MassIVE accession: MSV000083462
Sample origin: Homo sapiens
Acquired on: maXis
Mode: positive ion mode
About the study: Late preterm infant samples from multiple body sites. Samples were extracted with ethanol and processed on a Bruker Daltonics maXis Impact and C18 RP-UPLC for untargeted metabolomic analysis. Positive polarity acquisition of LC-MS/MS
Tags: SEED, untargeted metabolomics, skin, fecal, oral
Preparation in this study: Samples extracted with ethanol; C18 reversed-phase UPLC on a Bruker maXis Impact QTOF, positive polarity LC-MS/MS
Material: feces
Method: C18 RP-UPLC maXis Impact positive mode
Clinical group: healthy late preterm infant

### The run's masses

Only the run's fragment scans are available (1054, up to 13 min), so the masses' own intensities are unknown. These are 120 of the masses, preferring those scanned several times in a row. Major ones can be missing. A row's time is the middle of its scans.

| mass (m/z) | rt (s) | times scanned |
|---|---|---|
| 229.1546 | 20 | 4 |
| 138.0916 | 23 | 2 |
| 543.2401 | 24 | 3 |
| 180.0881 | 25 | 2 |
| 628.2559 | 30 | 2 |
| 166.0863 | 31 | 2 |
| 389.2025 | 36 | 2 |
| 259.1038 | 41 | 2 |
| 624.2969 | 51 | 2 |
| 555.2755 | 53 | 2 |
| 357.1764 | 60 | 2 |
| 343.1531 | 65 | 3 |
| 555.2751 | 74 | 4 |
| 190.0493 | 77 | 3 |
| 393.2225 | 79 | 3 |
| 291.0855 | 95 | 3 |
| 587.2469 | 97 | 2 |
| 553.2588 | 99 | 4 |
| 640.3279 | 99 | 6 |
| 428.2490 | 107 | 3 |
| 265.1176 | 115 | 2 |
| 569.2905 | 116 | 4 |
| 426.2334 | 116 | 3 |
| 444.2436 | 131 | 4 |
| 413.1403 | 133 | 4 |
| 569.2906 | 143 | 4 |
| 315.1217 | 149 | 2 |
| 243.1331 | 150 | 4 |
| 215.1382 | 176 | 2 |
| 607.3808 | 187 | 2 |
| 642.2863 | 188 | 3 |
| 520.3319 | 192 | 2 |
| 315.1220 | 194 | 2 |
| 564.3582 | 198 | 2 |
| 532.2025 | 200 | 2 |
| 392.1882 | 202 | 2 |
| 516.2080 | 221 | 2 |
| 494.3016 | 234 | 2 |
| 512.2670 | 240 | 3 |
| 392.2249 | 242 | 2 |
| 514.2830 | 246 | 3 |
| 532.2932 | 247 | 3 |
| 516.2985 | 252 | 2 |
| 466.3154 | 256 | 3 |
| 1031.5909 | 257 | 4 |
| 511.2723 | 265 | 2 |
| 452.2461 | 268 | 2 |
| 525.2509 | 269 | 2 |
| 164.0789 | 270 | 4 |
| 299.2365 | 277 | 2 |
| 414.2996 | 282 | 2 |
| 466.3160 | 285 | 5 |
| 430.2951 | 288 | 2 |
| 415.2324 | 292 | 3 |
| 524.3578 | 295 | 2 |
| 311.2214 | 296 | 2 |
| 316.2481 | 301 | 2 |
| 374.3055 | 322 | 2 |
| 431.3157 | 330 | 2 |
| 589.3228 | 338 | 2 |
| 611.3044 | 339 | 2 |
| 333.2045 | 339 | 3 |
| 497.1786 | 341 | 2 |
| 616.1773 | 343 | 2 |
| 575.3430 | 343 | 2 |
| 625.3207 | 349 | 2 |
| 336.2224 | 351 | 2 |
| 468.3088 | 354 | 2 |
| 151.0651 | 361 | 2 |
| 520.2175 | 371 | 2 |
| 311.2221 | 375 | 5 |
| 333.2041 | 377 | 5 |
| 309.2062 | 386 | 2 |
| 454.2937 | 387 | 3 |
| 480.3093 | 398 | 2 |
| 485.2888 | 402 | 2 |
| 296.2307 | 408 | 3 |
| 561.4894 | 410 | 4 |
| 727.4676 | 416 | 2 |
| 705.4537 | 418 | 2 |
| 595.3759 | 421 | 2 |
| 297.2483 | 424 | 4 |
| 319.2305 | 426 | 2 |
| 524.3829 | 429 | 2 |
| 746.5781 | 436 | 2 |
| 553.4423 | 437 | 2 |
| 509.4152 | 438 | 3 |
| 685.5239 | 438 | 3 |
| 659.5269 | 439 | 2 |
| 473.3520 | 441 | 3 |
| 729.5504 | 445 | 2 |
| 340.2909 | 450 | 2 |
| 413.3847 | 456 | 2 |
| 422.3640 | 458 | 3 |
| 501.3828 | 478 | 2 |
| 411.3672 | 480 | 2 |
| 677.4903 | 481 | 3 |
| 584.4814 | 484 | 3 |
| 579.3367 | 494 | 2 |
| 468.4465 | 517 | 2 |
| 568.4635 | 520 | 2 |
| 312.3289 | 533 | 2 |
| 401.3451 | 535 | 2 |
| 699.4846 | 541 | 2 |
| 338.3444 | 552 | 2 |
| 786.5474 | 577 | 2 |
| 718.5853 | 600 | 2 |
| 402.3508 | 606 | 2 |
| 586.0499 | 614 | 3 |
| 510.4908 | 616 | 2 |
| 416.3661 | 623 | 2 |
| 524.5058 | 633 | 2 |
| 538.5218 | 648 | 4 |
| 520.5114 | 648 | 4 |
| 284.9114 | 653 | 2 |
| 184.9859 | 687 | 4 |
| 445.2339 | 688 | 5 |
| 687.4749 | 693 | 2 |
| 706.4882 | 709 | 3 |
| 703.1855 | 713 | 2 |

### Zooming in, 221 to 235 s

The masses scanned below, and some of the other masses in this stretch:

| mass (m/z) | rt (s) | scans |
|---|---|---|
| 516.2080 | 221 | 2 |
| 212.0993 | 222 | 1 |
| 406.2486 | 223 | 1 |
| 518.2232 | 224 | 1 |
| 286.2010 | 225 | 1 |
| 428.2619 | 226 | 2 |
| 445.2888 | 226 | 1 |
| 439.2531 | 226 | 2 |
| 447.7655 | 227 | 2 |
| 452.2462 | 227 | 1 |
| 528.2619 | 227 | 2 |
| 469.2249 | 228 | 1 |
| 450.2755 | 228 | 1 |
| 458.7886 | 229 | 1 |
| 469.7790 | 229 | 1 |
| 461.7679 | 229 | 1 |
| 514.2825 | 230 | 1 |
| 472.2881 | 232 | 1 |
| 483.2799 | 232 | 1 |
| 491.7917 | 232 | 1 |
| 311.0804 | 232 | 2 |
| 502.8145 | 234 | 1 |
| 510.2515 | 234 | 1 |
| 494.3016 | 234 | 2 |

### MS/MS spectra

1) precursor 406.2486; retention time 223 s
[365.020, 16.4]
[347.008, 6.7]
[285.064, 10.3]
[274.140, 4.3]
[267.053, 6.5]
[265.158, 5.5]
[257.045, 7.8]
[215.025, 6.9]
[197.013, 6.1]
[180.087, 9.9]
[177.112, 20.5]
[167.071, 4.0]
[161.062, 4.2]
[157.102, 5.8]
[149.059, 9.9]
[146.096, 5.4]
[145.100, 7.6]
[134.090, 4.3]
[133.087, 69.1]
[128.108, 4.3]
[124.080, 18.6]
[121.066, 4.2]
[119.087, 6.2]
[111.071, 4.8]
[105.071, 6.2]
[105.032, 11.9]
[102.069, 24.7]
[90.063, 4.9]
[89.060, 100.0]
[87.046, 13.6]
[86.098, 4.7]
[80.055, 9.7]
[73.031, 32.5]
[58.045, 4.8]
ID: Fragments with one fitting formula: 157.102 C12H13+, 105.071 C8H9+, 89.060 C4H9O2+, 87.046 C4H7O2+. Often a marker: 89.060 (polyethylene glycol unit); isomers are possible. No confident formula. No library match.

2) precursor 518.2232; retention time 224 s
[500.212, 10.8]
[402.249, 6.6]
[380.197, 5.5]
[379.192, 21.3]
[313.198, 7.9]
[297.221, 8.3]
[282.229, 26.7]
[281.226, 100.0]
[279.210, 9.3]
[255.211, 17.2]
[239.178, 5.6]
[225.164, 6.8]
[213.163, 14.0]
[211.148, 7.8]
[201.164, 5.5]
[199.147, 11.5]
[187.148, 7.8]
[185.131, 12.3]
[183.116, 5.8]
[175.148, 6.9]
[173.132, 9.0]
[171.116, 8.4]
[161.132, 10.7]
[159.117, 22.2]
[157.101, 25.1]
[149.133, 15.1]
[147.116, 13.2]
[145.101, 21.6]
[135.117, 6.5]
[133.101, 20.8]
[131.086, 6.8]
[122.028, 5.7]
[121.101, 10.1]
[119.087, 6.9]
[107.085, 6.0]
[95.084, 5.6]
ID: Ion formula probably C24H40NO7S2+. Estimated probability 0.50.
Fragment ions:
- m/z 95.084 C7H11+
- m/z 107.085 C8H11+
- m/z 119.087 C9H11+
- m/z 121.101 C9H13+
- m/z 122.028 C3H8NO2S+
- m/z 131.086 C10H11+
- m/z 133.101 C10H13+
- m/z 135.117 C10H15+
- m/z 145.101 C11H13+
- m/z 147.116 C11H15+
- m/z 149.133 C11H17+
- m/z 157.101 C12H13+
- m/z 159.117 C12H15+
- m/z 161.132 C12H17+
- m/z 171.116 C13H15+
- m/z 173.132 C13H17+
- m/z 175.148 C13H19+
- m/z 183.116 C14H15+
- m/z 185.131 C14H17+
- m/z 187.148 C14H19+
- m/z 199.147 C15H19+
- m/z 201.164 C15H21+
- m/z 211.148 C16H19+
- m/z 213.163 C16H21+
- m/z 225.164 C17H21+
- m/z 239.178 C18H23+
- m/z 255.211 C19H27+
- m/z 279.210 C21H27+
- m/z 281.226 C21H29+
- m/z 297.221 C21H29O+
- m/z 313.198 C21H29S+
- m/z 379.192 C21H31O4S+
- m/z 500.212 C24H38NO6S2+

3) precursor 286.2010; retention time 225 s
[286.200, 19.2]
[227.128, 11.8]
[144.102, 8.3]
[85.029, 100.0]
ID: Lipid: CAR 8:1 (C15H27NO4, [M+H]+).
Fragment ions:
- m/z 85.029 C4H5O2+
- m/z 144.102 C7H14NO2+
- m/z 227.128 C12H19O4+
- m/z 286.200 C15H28NO4+ (precursor)

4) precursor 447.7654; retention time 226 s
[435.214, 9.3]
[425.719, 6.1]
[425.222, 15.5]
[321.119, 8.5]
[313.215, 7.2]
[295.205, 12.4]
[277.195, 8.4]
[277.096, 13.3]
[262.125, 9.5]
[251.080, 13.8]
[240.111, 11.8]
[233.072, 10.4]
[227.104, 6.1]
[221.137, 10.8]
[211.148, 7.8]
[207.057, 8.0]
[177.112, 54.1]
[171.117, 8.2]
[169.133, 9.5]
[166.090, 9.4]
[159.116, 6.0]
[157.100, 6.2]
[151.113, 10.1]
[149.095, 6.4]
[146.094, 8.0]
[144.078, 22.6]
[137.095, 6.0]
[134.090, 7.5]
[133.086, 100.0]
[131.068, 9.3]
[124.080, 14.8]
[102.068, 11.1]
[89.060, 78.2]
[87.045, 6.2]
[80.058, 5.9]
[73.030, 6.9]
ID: Fragments with one fitting formula: 89.060 C4H9O2+, 87.045 C4H7O2+. Often a marker: 89.060 (polyethylene glycol unit); isomers are possible. No confident formula. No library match.

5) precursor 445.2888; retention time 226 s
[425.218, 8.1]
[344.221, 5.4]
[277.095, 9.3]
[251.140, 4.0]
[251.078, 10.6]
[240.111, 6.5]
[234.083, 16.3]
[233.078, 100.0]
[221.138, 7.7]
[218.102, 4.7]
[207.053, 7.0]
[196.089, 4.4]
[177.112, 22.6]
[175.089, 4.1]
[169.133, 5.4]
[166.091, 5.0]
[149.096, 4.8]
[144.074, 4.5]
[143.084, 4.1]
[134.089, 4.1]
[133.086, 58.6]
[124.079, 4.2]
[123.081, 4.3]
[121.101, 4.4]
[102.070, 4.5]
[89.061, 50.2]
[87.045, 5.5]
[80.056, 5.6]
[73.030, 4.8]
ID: Fragments with one fitting formula: 89.061 C4H9O2+, 87.045 C4H7O2+. Often a marker: 89.061 (polyethylene glycol unit); isomers are possible. No confident formula. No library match.

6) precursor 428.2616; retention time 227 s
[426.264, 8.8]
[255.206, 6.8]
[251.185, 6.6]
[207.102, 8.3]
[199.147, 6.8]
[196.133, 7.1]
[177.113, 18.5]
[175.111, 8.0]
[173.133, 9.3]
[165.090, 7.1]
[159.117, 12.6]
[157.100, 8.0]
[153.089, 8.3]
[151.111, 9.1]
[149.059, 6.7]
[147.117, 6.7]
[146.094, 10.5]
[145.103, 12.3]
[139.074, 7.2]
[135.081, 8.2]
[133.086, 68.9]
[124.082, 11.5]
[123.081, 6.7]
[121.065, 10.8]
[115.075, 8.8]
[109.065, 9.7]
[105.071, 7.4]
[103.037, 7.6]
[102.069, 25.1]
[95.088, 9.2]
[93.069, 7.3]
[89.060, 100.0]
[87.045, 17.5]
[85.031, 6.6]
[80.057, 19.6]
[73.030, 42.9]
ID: Fragments with one fitting formula: 173.133 C13H17+, 147.117 C11H15+, 105.071 C8H9+, 89.060 C4H9O2+, 87.045 C4H7O2+. Often a marker: 89.060 (polyethylene glycol unit); isomers are possible. No confident formula. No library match.

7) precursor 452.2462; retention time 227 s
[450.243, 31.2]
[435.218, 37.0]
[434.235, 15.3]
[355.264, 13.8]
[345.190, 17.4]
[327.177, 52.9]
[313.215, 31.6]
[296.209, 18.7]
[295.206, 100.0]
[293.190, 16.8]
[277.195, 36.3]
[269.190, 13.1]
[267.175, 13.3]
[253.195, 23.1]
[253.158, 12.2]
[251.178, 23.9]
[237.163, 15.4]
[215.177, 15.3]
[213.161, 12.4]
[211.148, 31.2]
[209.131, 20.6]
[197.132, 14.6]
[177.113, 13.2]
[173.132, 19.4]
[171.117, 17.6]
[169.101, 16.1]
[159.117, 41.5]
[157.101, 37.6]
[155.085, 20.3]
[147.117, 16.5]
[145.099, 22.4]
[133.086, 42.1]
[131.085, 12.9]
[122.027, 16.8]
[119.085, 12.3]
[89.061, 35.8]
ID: Ion formula probably C24H38NO5S+. Estimated probability 0.54.
Fragment ions:
- m/z 119.085 C9H11+
- m/z 122.027 C3H8NO2S+
- m/z 131.085 C10H11+
- m/z 147.117 C11H15+
- m/z 155.085 C12H11+
- m/z 157.101 C12H13+
- m/z 159.117 C12H15+
- m/z 169.101 C13H13+
- m/z 171.117 C13H15+
- m/z 173.132 C13H17+
- m/z 197.132 C15H17+
- m/z 209.131 C16H17+
- m/z 211.148 C16H19+
- m/z 237.163 C18H21+
- m/z 251.178 C19H23+
- m/z 253.158 C18H21O+
- m/z 253.195 C19H25+
- m/z 267.175 C19H23O+
- m/z 269.190 C19H25O+
- m/z 277.195 C21H25+
- m/z 293.190 C21H25O+
- m/z 295.206 C21H27O+
- m/z 313.215 C21H29O2+
- m/z 327.177 C21H27OS+
- m/z 345.190 C21H29O2S+
- m/z 355.264 C24H35O2+
- m/z 434.235 C24H36NO4S+
- m/z 435.218 C24H35O5S+

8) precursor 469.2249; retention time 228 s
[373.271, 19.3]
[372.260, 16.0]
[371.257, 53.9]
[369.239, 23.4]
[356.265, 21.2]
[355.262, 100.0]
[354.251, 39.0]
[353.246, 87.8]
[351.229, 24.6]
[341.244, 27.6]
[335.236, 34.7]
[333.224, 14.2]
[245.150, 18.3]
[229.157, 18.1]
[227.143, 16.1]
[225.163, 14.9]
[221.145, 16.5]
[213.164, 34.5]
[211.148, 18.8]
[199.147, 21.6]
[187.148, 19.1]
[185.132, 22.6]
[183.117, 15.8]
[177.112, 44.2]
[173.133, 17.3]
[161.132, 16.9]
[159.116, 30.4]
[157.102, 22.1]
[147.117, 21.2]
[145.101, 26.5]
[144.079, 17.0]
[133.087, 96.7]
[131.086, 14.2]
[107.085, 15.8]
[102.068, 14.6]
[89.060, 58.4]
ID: Fragments with one fitting formula: 173.133 C13H17+, 157.102 C12H13+, 131.086 C10H11+, 89.060 C4H9O2+. Often a marker: 89.060 (polyethylene glycol unit); isomers are possible. No confident formula. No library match.

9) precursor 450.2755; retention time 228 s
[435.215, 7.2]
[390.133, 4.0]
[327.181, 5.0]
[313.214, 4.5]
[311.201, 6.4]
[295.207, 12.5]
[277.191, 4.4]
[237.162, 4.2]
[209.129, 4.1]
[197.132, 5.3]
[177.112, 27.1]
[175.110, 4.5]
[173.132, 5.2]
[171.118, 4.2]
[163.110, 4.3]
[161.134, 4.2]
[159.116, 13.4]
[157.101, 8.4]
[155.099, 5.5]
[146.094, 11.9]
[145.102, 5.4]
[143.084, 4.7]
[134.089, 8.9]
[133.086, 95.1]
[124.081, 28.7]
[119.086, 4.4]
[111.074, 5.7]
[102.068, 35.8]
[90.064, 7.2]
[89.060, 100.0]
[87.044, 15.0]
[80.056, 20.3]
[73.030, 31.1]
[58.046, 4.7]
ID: Fragments with one fitting formula: 145.102 C11H13+, 89.060 C4H9O2+, 87.044 C4H7O2+. Often a marker: 89.060 (polyethylene glycol unit); isomers are possible. No confident formula. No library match.

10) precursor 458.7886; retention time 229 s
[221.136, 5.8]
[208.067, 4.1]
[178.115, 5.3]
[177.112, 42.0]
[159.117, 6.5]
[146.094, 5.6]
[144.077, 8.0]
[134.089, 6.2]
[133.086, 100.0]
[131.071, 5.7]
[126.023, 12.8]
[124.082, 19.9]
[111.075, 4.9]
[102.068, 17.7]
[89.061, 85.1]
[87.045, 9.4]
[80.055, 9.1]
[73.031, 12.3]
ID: Fragments with one fitting formula: 159.117 C12H15+, 89.061 C4H9O2+, 87.045 C4H7O2+. Often a marker: 89.061 (polyethylene glycol unit); isomers are possible. No confident formula. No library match.

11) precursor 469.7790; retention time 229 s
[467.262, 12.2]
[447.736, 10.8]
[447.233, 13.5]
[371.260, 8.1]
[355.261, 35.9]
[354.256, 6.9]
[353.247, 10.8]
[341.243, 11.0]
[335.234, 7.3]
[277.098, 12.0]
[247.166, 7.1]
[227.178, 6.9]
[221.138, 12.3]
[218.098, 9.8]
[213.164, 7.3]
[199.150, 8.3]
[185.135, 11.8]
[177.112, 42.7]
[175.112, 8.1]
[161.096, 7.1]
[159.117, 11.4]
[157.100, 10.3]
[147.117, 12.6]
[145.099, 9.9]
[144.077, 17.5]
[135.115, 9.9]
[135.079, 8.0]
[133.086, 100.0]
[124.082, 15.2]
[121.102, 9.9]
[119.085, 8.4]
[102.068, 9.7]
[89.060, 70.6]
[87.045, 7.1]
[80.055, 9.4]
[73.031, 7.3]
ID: Fragments with one fitting formula: 159.117 C12H15+, 147.117 C11H15+, 121.102 C9H13+, 89.060 C4H9O2+, 87.045 C4H7O2+. Often a marker: 89.060 (polyethylene glycol unit); isomers are possible. No confident formula. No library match.

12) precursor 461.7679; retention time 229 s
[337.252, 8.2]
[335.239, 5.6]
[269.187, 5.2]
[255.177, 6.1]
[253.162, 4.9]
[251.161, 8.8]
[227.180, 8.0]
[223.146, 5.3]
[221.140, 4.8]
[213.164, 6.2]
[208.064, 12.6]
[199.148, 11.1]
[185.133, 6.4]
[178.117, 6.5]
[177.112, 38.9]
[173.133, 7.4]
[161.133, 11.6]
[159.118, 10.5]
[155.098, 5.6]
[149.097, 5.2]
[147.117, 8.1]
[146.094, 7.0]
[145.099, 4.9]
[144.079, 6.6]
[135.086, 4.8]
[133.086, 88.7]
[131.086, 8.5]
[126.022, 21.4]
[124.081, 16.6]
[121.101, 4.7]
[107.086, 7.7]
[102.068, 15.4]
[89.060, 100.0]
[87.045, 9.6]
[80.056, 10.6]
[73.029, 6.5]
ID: Fragments with one fitting formula: 173.133 C13H17+, 161.133 C12H17+, 159.118 C12H15+, 147.117 C11H15+, 131.086 C10H11+, 107.086 C8H11+, 89.060 C4H9O2+, 87.045 C4H7O2+, 73.029 C3H5O2+. Often a marker: 89.060 (polyethylene glycol unit); isomers are possible. No confident formula. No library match.

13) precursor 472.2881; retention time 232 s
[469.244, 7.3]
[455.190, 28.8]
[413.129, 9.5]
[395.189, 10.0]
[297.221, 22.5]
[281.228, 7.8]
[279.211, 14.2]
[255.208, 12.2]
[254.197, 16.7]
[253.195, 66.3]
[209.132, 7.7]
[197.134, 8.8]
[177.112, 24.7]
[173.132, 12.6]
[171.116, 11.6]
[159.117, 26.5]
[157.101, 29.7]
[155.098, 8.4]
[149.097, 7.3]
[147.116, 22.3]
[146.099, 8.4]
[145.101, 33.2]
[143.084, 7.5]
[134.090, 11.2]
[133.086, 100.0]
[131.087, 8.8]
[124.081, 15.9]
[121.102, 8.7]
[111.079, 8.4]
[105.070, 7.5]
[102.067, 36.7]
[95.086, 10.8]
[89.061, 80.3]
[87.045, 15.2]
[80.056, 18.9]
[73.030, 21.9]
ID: Ion formula probably C24H42NO8+. A better scan would help confirm this. Estimated probability 0.76.
Fragment ions:
- m/z 87.045 C4H7O2+
- m/z 89.061 C4H9O2+
- m/z 95.086 C7H11+
- m/z 105.070 C8H9+
- m/z 111.079 C7H11O+
- m/z 121.102 C9H13+
- m/z 131.087 C10H11+
- m/z 133.086 C6H13O3+
- m/z 145.101 C11H13+
- m/z 147.116 C11H15+
- m/z 149.097 C10H13O+
- m/z 157.101 C12H13+
- m/z 159.117 C12H15+
- m/z 171.116 C13H15+
- m/z 173.132 C13H17+
- m/z 177.112 C8H17O4+
- m/z 197.134 C15H17+
- m/z 209.132 C16H17+
- m/z 253.195 C19H25+
- m/z 279.211 C21H27+
- m/z 281.228 C21H29+
- m/z 297.221 C21H29O+

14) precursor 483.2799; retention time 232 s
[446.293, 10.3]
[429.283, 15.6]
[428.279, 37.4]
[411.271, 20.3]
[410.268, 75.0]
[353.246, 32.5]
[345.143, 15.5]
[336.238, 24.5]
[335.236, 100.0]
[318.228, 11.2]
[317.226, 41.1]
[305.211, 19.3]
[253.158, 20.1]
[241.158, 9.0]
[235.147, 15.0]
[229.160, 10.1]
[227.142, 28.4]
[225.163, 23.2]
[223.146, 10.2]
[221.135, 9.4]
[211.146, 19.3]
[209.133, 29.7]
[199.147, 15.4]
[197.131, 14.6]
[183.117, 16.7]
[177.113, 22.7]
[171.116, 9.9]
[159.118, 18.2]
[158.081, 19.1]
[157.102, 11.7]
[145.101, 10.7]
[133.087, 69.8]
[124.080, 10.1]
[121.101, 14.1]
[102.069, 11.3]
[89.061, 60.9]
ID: Fragments with one fitting formula: 159.118 C12H15+, 157.102 C12H13+, 145.101 C11H13+, 121.101 C9H13+, 89.061 C4H9O2+. Often a marker: 89.061 (polyethylene glycol unit); isomers are possible. No confident formula. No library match.

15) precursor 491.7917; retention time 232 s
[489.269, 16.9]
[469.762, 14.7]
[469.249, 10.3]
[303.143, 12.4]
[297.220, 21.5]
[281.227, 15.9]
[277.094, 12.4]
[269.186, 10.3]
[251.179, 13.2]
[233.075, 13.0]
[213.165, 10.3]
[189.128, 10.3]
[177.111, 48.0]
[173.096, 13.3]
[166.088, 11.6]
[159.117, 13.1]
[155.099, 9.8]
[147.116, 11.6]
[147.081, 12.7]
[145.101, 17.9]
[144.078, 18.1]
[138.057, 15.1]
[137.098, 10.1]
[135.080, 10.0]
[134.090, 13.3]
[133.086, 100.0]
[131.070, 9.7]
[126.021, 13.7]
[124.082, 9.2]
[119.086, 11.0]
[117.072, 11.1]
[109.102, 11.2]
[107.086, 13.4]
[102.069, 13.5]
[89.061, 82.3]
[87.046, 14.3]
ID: Fragments with one fitting formula: 159.117 C12H15+, 137.098 C9H13O+, 119.086 C9H11+, 109.102 C8H13+, 89.061 C4H9O2+, 87.046 C4H7O2+. Often a marker: 89.061 (polyethylene glycol unit); isomers are possible. No confident formula. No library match.

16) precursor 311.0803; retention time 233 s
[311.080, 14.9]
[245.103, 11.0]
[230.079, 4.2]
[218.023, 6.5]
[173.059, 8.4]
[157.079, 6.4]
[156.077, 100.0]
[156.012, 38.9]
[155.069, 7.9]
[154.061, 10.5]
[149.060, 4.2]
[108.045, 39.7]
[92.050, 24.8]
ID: Likely Sulfadimethoxine, COc1cc(NS(=O)(=O)c2ccc(N)cc2)nc(OC)n1 (C12H14N4O4S, [M+H]+). Estimated probability 0.79. Class: Benzene and substituted derivatives.
Chance of each structure for C12H14N4O4S [M+H]+:
- Sulfadimethoxine, COc1cc(NS(=O)(=O)c2ccc(N)cc2)nc(OC)n1, p=0.79
- sulphamoprine, COc1cc(OC)nc(NS(=O)(=O)c2ccc(N)cc2)n1, p=0.09
- Sulfadoxine, COc1ncnc(NS(=O)(=O)c2ccc(N)cc2)c1OC, p=0.05
- something else, p=0.07
Fragment ions:
- m/z 92.050 C6H6N+ (*c1ccc(N)cc1)
- m/z 108.045 C6H6NO+
- m/z 149.060 C9H9O2+
- m/z 154.061 C6H8N3O2+ (*Nc1cc(OC)nc(OC)n1)
- m/z 156.012 C6H6NO2S+ (*S(=O)(=O)c1ccc(N)cc1)
- m/z 156.077 C6H10N3O2+ (*Nc1cc(OC)nc(OC)n1)
- m/z 218.023 C6H8N3O4S+ (*S(=O)(=O)Nc1cc(OC)nc(OC)n1)
- m/z 245.103 C12H13N4O2+
- m/z 311.080 C12H15N4O4S+ (precursor)

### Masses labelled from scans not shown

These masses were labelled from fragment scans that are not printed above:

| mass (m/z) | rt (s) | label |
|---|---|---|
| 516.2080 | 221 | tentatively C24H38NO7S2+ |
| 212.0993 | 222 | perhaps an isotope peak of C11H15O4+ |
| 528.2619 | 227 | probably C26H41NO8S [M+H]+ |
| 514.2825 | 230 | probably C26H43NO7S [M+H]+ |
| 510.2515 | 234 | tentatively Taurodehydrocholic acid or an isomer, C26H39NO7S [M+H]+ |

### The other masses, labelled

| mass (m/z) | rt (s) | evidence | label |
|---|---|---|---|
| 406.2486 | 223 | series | likely a PEG-type polymer or detergent, one of a series with steps of C2H4O |
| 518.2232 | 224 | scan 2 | tentatively C24H40NO7S2+ |
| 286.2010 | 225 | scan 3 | CAR 8:1, C15H27NO4 [M+H]+ |
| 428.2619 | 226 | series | likely a PEG-type polymer or detergent, one of a series with steps of C2H4O |
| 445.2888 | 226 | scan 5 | unknown |
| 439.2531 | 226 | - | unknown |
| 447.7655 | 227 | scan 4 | unknown |
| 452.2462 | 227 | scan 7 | tentatively C24H38NO5S+ |
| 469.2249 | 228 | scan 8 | unknown |
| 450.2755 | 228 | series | likely a PEG-type polymer or detergent, one of a series with steps of C2H4O |
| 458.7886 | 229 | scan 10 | unknown |
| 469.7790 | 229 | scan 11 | unknown |
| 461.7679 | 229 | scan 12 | unknown |
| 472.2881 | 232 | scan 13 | tentatively C24H42NO8+, in a PEG-type series, so probably a contaminant |
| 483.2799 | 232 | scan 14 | unknown |
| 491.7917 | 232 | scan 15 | unknown |
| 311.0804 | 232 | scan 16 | likely Sulfadimethoxine, C12H14N4O4S [M+H]+, often an added standard |
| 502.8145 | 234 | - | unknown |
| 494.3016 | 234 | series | likely a PEG-type polymer or detergent, one of a series with steps of C2H4O |